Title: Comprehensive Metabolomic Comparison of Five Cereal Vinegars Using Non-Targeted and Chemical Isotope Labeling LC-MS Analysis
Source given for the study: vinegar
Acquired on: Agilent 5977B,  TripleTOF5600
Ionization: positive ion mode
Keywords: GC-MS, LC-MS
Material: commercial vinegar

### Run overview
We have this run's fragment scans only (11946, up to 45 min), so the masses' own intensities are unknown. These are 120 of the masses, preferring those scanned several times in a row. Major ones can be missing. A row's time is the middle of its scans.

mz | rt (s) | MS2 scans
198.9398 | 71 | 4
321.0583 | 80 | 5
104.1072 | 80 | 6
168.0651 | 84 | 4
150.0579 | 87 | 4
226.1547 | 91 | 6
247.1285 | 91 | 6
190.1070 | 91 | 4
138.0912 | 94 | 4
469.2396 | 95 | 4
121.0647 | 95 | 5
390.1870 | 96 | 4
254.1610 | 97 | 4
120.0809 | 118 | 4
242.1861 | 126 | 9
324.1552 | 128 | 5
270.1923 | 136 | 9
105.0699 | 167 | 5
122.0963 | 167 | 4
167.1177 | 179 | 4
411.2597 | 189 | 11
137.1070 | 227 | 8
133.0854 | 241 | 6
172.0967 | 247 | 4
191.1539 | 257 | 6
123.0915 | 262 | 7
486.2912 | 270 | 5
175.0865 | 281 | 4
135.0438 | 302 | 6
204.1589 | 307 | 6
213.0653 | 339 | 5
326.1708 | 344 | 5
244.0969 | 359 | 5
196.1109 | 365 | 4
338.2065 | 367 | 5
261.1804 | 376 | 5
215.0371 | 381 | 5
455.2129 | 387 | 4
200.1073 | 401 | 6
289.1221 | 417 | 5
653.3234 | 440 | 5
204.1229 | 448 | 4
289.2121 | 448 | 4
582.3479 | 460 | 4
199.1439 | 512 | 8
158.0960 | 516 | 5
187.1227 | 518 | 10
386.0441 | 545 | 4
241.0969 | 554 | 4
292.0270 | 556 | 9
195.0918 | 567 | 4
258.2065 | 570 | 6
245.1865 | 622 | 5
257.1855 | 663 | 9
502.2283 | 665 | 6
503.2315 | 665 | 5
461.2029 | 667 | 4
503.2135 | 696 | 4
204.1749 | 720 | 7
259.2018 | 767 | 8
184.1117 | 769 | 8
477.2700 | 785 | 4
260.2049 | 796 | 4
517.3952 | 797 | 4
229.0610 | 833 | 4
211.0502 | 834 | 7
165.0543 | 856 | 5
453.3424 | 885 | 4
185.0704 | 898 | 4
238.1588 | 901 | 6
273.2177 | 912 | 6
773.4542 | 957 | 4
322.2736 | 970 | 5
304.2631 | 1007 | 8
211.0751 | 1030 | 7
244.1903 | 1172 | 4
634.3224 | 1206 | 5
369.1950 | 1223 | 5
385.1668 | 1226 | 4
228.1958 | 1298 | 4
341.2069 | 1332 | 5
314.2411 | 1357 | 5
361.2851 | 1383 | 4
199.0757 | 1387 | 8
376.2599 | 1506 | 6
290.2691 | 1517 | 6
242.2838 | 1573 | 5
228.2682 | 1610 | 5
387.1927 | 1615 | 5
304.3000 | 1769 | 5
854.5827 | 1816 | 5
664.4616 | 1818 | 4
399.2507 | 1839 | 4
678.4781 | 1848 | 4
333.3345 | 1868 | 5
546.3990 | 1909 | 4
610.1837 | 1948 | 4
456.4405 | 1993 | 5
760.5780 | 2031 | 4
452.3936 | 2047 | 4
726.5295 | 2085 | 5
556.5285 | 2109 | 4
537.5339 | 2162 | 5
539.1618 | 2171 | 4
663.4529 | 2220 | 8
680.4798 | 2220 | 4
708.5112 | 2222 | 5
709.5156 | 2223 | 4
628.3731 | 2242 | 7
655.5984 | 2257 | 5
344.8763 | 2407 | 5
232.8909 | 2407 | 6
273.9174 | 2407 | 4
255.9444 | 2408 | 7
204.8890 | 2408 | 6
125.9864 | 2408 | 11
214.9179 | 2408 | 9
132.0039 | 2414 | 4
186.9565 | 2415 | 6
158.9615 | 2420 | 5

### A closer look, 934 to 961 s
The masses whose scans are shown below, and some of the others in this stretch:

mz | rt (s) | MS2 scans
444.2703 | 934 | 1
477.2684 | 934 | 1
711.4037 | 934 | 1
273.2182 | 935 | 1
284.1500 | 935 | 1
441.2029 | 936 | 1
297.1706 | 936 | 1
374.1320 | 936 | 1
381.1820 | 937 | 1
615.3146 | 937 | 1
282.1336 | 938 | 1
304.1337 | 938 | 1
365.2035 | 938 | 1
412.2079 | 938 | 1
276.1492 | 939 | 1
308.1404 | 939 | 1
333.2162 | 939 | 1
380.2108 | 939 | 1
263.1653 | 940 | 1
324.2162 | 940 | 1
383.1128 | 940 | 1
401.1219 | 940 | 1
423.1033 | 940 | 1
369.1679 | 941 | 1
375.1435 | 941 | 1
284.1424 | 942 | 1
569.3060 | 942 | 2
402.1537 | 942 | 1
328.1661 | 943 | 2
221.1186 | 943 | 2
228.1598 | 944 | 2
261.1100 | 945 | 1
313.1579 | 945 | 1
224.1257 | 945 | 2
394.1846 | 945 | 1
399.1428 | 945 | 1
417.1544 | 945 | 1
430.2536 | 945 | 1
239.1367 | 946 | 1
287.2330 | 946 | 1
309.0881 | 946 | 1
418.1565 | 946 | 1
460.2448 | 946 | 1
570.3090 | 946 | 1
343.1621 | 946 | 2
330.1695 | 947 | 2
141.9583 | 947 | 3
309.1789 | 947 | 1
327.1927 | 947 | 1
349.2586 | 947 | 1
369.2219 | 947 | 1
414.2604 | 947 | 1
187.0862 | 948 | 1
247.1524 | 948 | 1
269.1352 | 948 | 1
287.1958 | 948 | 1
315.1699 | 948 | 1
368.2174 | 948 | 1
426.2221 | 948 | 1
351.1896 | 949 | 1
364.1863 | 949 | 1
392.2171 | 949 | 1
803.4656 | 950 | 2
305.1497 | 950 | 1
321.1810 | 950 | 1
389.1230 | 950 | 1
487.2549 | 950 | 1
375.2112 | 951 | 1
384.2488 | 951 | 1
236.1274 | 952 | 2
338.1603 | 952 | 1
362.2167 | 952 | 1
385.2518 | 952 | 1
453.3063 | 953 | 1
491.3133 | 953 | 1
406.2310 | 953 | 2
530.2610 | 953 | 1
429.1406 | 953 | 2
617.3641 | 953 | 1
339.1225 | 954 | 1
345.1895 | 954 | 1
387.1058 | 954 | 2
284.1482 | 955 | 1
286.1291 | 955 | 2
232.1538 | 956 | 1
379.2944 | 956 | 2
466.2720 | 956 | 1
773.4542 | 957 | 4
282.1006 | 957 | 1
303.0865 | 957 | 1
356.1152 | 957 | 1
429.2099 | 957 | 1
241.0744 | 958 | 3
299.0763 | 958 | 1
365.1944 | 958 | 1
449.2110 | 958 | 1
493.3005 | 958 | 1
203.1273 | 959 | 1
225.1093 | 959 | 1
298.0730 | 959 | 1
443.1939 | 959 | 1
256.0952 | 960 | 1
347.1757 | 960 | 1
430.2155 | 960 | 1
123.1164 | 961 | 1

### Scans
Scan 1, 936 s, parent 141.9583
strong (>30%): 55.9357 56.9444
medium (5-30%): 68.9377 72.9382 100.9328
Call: Likely inorganic or metal-containing ion. Estimated probability 0.80.

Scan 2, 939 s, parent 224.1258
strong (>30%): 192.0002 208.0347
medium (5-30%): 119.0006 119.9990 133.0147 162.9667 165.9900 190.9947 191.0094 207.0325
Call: Ion formula C10H19NNaO3+; adduct and structure open. Another ion of the same compound would help confirm this. Some main peaks are unassigned, so the spectrum may be mixed.

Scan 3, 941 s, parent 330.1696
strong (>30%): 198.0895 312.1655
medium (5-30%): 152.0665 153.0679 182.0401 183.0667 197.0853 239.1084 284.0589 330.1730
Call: Ion formula C19H24NO4+; adduct and structure open. This scan alone may not settle the call. Estimated probability 0.92.
Fragment ions: 330.1730 C19H24NO4+ (precursor) | 239.1084 C16H15O2+ loss of C3H9NO2 | 198.0895 C10H14O4+• | 183.0667 C9H11O4+

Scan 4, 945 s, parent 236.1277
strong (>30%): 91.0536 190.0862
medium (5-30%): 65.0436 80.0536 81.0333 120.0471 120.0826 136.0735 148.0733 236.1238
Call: Ion C13H18NO3+, likely [M+H]+ of C13H17NO3; structure open. Estimated probability 0.81.
Fragment ions: 190.0862 C11H12NO2+ loss of C2H6O | 91.0536 C7H7+ | 81.0333 C5H5O+

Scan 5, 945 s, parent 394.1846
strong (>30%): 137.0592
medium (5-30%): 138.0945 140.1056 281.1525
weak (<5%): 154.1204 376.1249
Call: Ion formula probably C20H28NO7+. Estimated probability 0.55.
Fragment ions: 281.1525 C19H21O2+ | 137.0592 C8H9O2+

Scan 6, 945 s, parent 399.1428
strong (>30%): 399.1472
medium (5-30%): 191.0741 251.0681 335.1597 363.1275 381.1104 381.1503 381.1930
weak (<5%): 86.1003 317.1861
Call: Ion formula probably C22H23O7+. Another ion of the same compound would help confirm this.

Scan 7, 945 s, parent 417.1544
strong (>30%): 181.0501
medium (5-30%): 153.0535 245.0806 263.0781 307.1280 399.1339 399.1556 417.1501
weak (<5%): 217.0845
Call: Ion C22H25O8+, likely [M+H]+ of C22H24O8; structure open. Estimated probability 0.71.
Fragment ions: 263.0781 C10H15O8+ | 245.0806 C14H13O4+ | 181.0501 C9H9O4+

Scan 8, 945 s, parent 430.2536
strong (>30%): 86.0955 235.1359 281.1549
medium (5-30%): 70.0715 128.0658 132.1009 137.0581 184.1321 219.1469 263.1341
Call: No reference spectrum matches. No confident formula. Low-mass fragments fit 86.0955 C5H12N+. Possible markers: 86.0955 (leucine or isoleucine immonium).

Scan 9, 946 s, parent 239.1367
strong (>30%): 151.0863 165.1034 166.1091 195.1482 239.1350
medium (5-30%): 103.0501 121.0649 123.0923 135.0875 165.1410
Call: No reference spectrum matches. Formula candidates: C10H20N2NaO3+, score 0.08. Losses from the precursor: CO2 to 195.1482. Low-mass fragments fit 103.0501 C3H7N2O2+.

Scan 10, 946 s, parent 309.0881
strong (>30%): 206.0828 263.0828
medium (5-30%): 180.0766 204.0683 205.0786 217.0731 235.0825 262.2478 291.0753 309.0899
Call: Ion C17H13N2O4+, likely [M+H]+ of C17H12N2O4; structure open. Estimated probability 0.93.
Fragment ions: 309.0899 C17H13N2O4+ (precursor) | 291.0753 C17H11N2O3+ loss of H2O | 263.0828 C16H11N2O2+ loss of CH2O2 | 204.0683 C14H8N2+•
Structure candidates for C17H12N2O4 [M+H]+, most likely first: Flazin, O=C(O)c1cc2c([nH]c3ccccc32)c(-c2ccc(CO)o2)n1: 52% | O=C1c2ncccc2-c2[nH]c(=O)c3cc(CO)c(CO)cc3c21: 3% | something else: 45%

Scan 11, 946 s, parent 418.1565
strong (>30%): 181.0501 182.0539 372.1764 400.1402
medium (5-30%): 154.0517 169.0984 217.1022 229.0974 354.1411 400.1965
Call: Ion formula probably C22H25O8+. The selected precursor is its M+1 isotope peak.

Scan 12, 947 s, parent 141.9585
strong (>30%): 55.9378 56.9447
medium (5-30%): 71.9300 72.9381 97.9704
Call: Likely inorganic or metal-containing ion. Estimated probability 0.80.

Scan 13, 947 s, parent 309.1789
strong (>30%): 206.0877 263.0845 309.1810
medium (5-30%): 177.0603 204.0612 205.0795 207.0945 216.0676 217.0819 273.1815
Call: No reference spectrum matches. No confident formula.

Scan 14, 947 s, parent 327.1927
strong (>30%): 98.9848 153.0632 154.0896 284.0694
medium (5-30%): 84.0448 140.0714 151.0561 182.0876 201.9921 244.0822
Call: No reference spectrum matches. No confident formula. Low-mass fragments fit 140.0714 C7H10NO2+, 84.0448 C4H6NO+. Possible markers: 84.0448 (glutamate or glutamine fragment).

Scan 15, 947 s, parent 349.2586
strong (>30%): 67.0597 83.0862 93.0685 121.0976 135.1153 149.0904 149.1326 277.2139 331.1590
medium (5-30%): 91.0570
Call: Ion formula probably C18H37O6+.

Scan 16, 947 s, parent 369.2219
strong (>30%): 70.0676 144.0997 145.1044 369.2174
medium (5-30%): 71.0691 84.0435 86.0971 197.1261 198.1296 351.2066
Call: Ion formula probably C18H30N3O5+. The selected precursor is its M+1 isotope peak.

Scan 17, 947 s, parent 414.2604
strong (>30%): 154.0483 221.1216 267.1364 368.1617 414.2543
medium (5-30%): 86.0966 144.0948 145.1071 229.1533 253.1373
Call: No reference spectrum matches. No confident formula. Low-mass fragments fit 86.0966 C5H12N+. Possible markers: 86.0966 (leucine or isoleucine immonium).

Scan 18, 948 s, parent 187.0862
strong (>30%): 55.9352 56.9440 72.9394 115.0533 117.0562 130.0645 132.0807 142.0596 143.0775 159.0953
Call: Ion formula probably C11H11N2O+. This spectrum alone may not be enough to confirm it.

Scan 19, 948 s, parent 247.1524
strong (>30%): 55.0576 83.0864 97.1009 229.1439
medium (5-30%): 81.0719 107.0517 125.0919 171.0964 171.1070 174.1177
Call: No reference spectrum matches. No confident formula. Losses from the precursor: H2O to 229.1439. Low-mass fragments fit 97.1009 C7H13+, 83.0864 C6H11+.

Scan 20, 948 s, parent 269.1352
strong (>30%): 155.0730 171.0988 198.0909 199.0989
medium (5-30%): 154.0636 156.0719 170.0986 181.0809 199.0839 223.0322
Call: Ion formula C12H22NaO5+; adduct and structure open. Another ion of the same compound would help confirm this.

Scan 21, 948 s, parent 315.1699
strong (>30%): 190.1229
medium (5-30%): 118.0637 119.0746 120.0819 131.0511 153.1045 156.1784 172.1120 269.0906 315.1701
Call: Ion C18H23N2O3+, likely [M+H]+ of C18H22N2O3; structure open. Estimated probability 0.79.
Fragment ions: 315.1701 C18H23N2O3+ (precursor) | 190.1229 C12H16NO+ | 172.1120 C12H14N+ | 120.0819 C8H10N+

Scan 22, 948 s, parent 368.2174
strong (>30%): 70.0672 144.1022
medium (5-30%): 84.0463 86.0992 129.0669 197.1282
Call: Ion C18H30N3O5+, likely [M+H]+ of C18H29N3O5; structure open. Estimated probability 0.91. Likely class: Carboxylic acids and derivatives.
Fragment ions: 197.1282 C10H17N2O2+ | 144.1022 C7H14NO2+ | 129.0669 C5H9N2O2+
Structure candidates for C18H29N3O5 [M+H]+, most likely first: CCOC(=O)C1CCCN1C(=O)C(NC(=O)C1CCC(=O)N1)C(C)CC (in silico): 10% | something else: 90%

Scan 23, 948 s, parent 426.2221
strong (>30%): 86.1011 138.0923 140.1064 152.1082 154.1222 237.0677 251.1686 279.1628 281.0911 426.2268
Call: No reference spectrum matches. No confident formula. Low-mass fragments fit 152.1082 C9H14NO+, 138.0923 C8H12NO+.

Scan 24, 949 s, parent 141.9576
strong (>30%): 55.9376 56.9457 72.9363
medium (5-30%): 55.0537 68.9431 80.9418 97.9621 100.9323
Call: Likely inorganic or metal-containing ion. Estimated probability 0.80.

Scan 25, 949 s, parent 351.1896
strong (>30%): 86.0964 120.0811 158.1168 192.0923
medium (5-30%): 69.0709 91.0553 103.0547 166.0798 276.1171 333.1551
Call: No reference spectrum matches. No confident formula. Low-mass fragments fit 120.0811 C8H10N+, 103.0547 C8H7+, 91.0553 C7H7+, 86.0964 C5H12N+, 69.0709 C5H9+. Possible markers: 120.0811 (phenylalanine immonium), 91.0553 (benzyl or tropylium), 86.0964 (leucine or isoleucine immonium).

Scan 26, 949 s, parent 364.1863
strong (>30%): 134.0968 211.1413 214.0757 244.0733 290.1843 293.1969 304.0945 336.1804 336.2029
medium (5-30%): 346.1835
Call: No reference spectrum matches. No confident formula. Low-mass fragments fit 134.0968 C9H12N+.

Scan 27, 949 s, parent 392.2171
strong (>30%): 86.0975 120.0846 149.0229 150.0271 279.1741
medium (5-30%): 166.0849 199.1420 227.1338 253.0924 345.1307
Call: Ion C20H30N3O5+, likely [M+H]+ of C20H29N3O5; structure open. Estimated probability 0.95. Likely class: Polypeptides.
Fragment ions: 279.1741 C18H21N3+• | 149.0229 C8H5O3+ | 86.0975 C5H12N+
Structure candidates for C20H29N3O5 [M+H]+, most likely first: CC(=O)NC(C)C(=O)NC(CC(C)C)C(=O)NC(Cc1ccccc1)C(=O)O (in silico): 16% | something else: 84%

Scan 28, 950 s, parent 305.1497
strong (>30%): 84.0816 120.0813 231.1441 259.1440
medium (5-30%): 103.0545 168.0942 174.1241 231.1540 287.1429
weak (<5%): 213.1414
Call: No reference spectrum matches. No confident formula. Losses from the precursor: CH2O2 to 259.1440. Low-mass fragments fit 120.0813 C8H10N+, 103.0545 C8H7+, 84.0816 C5H10N+. Possible markers: 120.0813 (phenylalanine immonium), 84.0816 (lysine or pipecolate immonium).

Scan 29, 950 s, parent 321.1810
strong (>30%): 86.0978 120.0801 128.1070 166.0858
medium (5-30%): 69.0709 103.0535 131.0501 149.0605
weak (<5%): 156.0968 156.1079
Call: Ion C17H25N2O4+, likely [M+H]+ of C17H24N2O4; structure open. Estimated probability 0.97. Likely class: Carboxylic acids and derivatives.
Fragment ions: 166.0858 C9H12NO2+ | 149.0605 C9H9O2+ | 131.0501 C9H7O+ | 128.1070 C7H14NO+ | 120.0801 C8H10N+ | 103.0535 C8H7+ | 86.0978 C5H12N+ | 69.0709 C5H9+
Structure candidates for C17H24N2O4 [M+H]+, most likely first: CC(=O)NC(CC(C)C)C(=O)NC(Cc1ccccc1)C(=O)O: 20% | CCC(C)C(NC(C)=O)C(=O)NC(Cc1ccccc1)C(=O)O (in silico): 16% | something else: 64%

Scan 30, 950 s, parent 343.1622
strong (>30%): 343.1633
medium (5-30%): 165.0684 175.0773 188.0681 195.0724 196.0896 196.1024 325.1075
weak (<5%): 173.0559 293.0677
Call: Ion C17H24N2NaO4+, likely [M+Na]+ of C17H24N2O4; structure open. Estimated probability 0.93. Likely class: Carboxylic acids and derivatives. Another ion of the same compound would help confirm this.
Fragment ions: 343.1633 C17H24N2NaO4+ (precursor) | 196.0896 C14H12O+• | 188.0681 C9H11NNaO2+ | 173.0559 C6H9N2O4+

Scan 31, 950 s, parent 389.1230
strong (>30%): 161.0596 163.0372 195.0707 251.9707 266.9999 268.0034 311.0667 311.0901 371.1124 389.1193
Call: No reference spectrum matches. No confident formula. Losses from the precursor: H2O to 371.1124.

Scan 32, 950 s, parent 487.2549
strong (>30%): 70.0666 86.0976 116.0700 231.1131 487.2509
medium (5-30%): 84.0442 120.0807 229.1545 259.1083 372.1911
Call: Ion C25H35N4O6+, likely [M+H]+ of C25H34N4O6; structure open. Estimated probability 0.89. Likely class: Polypeptides.
Fragment ions: 487.2509 C25H35N4O6+ (precursor) | 372.1911 C20H26N3O4+ | 259.1083 C14H15N2O3+ | 231.1131 C13H15N2O2+ | 229.1545 C11H21N2O3+ | 120.0807 C8H10N+ | 116.0700 C5H10NO2+ | 86.0976 C5H12N+ | 84.0442 C4H6NO+
Structure candidates for C25H34N4O6 [M+H]+, most likely first: CC(C)CC(NC(=O)C(Cc1ccccc1)NC(=O)C1CCC(=O)N1)C(=O)N1CCCC1C(=O)O (in silico): 9% | CCC(C)C(NC(=O)C(Cc1ccccc1)NC(=O)C1CCC(=O)N1)C(=O)N1CCCC1C(=O)O (in silico): 5% | something else: 86%

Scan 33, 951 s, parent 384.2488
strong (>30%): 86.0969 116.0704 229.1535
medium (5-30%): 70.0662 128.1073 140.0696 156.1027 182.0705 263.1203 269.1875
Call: Ion C19H34N3O5+, likely [M+H]+ of C19H33N3O5; structure open. Estimated probability 0.96. Likely class: Carboxylic acids and derivatives.
Fragment ions: 269.1875 C14H25N2O3+ | 182.0705 C11H8N3+ | 156.1027 C8H14NO2+ | 128.1073 C7H14NO+ | 116.0704 C5H10NO2+ | 86.0969 C5H12N+ | 70.0662 C4H8N+
Structure candidates for C19H33N3O5 [M+H]+, most likely first: CCC(C)C(NC(C)=O)C(=O)NC(C(=O)N1CCCC1C(=O)O)C(C)CC (in silico): 6% | CCC(C)C(NC(C)=O)C(=O)NC(CC(C)C)C(=O)N1CCCC1C(=O)O (in silico): 5% | something else: 89%

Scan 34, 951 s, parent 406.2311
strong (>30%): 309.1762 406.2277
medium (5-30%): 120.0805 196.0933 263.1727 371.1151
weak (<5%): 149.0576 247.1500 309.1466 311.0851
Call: Elutes with scan 33, and together they fit one molecule, C19H33N3O5, as [M+H]+ there and [M+Na]+ here. From this scan alone: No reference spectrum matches. No confident formula. Low-mass fragments fit 120.0805 C8H10N+. Possible markers: 120.0805 (phenylalanine immonium).

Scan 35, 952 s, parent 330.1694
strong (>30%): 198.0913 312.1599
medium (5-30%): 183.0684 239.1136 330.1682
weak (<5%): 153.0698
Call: Ion C19H24NO4+, likely [M+H]+ of C19H23NO4; structure open. Estimated probability 0.92.
Fragment ions: 330.1682 C19H24NO4+ (precursor) | 312.1599 C19H22NO3+ loss of H2O | 198.0913 C13H12NO+ | 153.0698 C12H9+

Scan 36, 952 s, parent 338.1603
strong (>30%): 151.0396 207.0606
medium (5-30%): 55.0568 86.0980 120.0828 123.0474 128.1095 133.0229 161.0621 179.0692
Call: Ion formula probably C17H24NO6+. Some main peaks are unassigned, so the spectrum may be mixed.

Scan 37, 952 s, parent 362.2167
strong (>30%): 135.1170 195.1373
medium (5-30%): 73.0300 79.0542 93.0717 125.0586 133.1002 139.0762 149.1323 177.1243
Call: Ion formula probably C17H32NO7+. This spectrum alone may not be enough to confirm it. Estimated probability 0.56.
Fragment ions: 195.1373 C12H19O2+ | 149.1323 C11H17+ | 139.0762 C8H11O2+ | 135.1170 C10H15+ | 79.0542 C6H7+

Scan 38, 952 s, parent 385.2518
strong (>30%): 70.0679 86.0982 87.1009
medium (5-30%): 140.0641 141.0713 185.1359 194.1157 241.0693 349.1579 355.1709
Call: Ion formula C19H34N3O5+; adduct and structure open. The selected precursor is its M+1 isotope peak.

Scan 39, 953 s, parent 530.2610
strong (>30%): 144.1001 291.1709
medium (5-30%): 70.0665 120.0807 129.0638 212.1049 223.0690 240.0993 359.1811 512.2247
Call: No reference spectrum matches. No confident formula. Low-mass fragments fit 120.0807 C8H10N+, 70.0665 C4H8N+. Possible markers: 120.0807 (phenylalanine immonium).

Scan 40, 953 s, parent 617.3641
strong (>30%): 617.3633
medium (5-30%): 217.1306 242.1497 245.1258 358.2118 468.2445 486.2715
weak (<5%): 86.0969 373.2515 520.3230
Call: Ion C31H49N6O7+, likely [M+H]+ of C31H48N6O7; structure open. Estimated probability 0.93. Likely class: Polypeptides.
Fragment ions: 617.3633 C31H49N6O7+ (precursor) | 486.2715 C25H36N5O5+ | 468.2445 C21H34N5O7+ | 245.1258 C9H17N4O4+ | 242.1497 C11H20N3O3+ | 217.1306 C8H17N4O3+ | 86.0969 C5H12N+

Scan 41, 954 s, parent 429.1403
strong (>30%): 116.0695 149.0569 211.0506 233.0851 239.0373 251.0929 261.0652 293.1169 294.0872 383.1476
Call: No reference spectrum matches. Formula candidates: C20H21N4O7+, score 0.10.

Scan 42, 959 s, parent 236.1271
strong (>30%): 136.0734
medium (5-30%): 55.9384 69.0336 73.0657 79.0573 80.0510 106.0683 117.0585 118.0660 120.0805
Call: Ion formula probably C13H18NO3+. This scan alone may not settle the call. Some main peaks are unassigned, so the spectrum may be mixed.

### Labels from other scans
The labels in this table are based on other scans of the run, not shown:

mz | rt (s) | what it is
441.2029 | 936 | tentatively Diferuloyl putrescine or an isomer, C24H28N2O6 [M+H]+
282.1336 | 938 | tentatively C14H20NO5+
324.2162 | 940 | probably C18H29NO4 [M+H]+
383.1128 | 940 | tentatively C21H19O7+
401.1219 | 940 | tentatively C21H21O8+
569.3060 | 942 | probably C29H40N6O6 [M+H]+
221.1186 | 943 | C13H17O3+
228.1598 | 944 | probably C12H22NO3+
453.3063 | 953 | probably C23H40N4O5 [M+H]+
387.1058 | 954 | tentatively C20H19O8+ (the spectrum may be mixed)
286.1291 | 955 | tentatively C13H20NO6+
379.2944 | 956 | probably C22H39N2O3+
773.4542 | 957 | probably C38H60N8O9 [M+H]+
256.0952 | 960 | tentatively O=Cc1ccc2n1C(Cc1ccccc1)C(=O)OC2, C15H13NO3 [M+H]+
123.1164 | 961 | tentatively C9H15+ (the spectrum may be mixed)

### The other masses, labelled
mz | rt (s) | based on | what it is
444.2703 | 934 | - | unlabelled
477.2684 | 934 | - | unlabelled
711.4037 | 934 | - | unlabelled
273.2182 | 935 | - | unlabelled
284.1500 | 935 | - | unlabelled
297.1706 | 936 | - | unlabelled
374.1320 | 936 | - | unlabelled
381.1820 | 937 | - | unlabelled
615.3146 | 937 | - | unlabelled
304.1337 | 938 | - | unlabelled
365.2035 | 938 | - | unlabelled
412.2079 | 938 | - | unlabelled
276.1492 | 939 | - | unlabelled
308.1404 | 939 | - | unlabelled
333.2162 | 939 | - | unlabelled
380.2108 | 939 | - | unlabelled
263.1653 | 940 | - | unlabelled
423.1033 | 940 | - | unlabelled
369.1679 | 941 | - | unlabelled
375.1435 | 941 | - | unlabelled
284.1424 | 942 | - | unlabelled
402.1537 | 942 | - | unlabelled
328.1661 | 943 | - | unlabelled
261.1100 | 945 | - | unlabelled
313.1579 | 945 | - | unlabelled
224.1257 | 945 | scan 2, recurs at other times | probably C10H19NNaO3+ (the spectrum may be mixed) (perhaps background, or a peak's tail)
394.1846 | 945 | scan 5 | tentatively C20H28NO7+
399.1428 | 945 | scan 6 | tentatively C22H23O7+
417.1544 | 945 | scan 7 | probably C22H24O8 [M+H]+
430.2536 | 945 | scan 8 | unlabelled
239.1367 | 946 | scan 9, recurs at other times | unlabelled (perhaps background, or a peak's tail)
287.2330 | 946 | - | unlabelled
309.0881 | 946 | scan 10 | probably C17H12N2O4 [M+H]+
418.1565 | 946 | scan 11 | perhaps an isotope peak of C22H25O8+
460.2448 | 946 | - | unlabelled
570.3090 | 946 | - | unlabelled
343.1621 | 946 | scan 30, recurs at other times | probably C17H24N2O4 [M+Na]+ (perhaps background, or a peak's tail)
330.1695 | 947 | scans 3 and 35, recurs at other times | probably C19H23NO4 [M+H]+ (perhaps background, or a peak's tail)
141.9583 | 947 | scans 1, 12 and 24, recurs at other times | probably an inorganic or metal-containing ion (perhaps background, or a peak's tail)
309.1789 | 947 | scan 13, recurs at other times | unlabelled (perhaps background, or a peak's tail)
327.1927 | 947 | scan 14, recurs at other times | unlabelled (perhaps background, or a peak's tail)
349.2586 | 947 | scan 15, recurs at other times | tentatively C18H37O6+ (perhaps background, or a peak's tail)
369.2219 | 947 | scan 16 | perhaps an isotope peak of C18H30N3O5+
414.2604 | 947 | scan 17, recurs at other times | unlabelled (perhaps background, or a peak's tail)
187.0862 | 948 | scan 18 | tentatively C11H11N2O+
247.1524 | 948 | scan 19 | unlabelled
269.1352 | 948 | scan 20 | probably C12H22NaO5+
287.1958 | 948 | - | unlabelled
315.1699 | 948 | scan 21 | probably C18H22N2O3 [M+H]+
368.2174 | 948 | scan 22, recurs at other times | probably C18H29N3O5 [M+H]+ (perhaps background, or a peak's tail)
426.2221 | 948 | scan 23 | unlabelled
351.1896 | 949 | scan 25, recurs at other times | unlabelled (perhaps background, or a peak's tail)
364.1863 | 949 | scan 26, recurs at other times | unlabelled (perhaps background, or a peak's tail)
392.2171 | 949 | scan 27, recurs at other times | probably C20H29N3O5 [M+H]+ (perhaps background, or a peak's tail)
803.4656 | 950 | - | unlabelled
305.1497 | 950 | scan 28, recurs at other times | unlabelled (perhaps background, or a peak's tail)
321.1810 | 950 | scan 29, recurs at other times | probably C17H24N2O4 [M+H]+ (perhaps background, or a peak's tail)
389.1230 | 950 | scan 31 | unlabelled
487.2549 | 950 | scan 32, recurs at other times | probably C25H34N4O6 [M+H]+ (perhaps background, or a peak's tail)
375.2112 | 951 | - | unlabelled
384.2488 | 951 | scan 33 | probably C19H33N3O5 [M+H]+
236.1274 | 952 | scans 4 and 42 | probably C13H17NO3 [M+H]+
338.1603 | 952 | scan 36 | tentatively C17H24NO6+ (the spectrum may be mixed)
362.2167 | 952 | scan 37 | tentatively C17H32NO7+
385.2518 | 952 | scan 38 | perhaps an isotope peak of C19H34N3O5+
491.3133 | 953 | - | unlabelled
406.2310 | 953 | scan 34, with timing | probably [M+Na]+ of the molecule that gives 384.2488 (C19H33N3O5)
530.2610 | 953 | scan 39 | unlabelled
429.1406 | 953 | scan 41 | unlabelled
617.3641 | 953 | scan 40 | probably C31H48N6O7 [M+H]+
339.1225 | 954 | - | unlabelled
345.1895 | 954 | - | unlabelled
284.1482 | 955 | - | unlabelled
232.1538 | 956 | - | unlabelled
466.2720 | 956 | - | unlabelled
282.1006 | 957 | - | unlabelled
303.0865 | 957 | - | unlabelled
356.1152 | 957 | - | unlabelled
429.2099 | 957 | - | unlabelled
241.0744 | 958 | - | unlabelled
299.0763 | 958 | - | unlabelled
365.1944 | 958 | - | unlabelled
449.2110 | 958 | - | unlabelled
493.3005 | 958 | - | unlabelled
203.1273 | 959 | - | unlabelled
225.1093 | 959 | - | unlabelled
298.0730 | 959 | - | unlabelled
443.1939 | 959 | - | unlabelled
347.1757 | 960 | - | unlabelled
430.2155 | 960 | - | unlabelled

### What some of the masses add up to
- At 951 s, 2 masses probably come from one molecule, C19H33N3O5: 384.2488 [M+H]+ and 406.2310 [M+Na]+.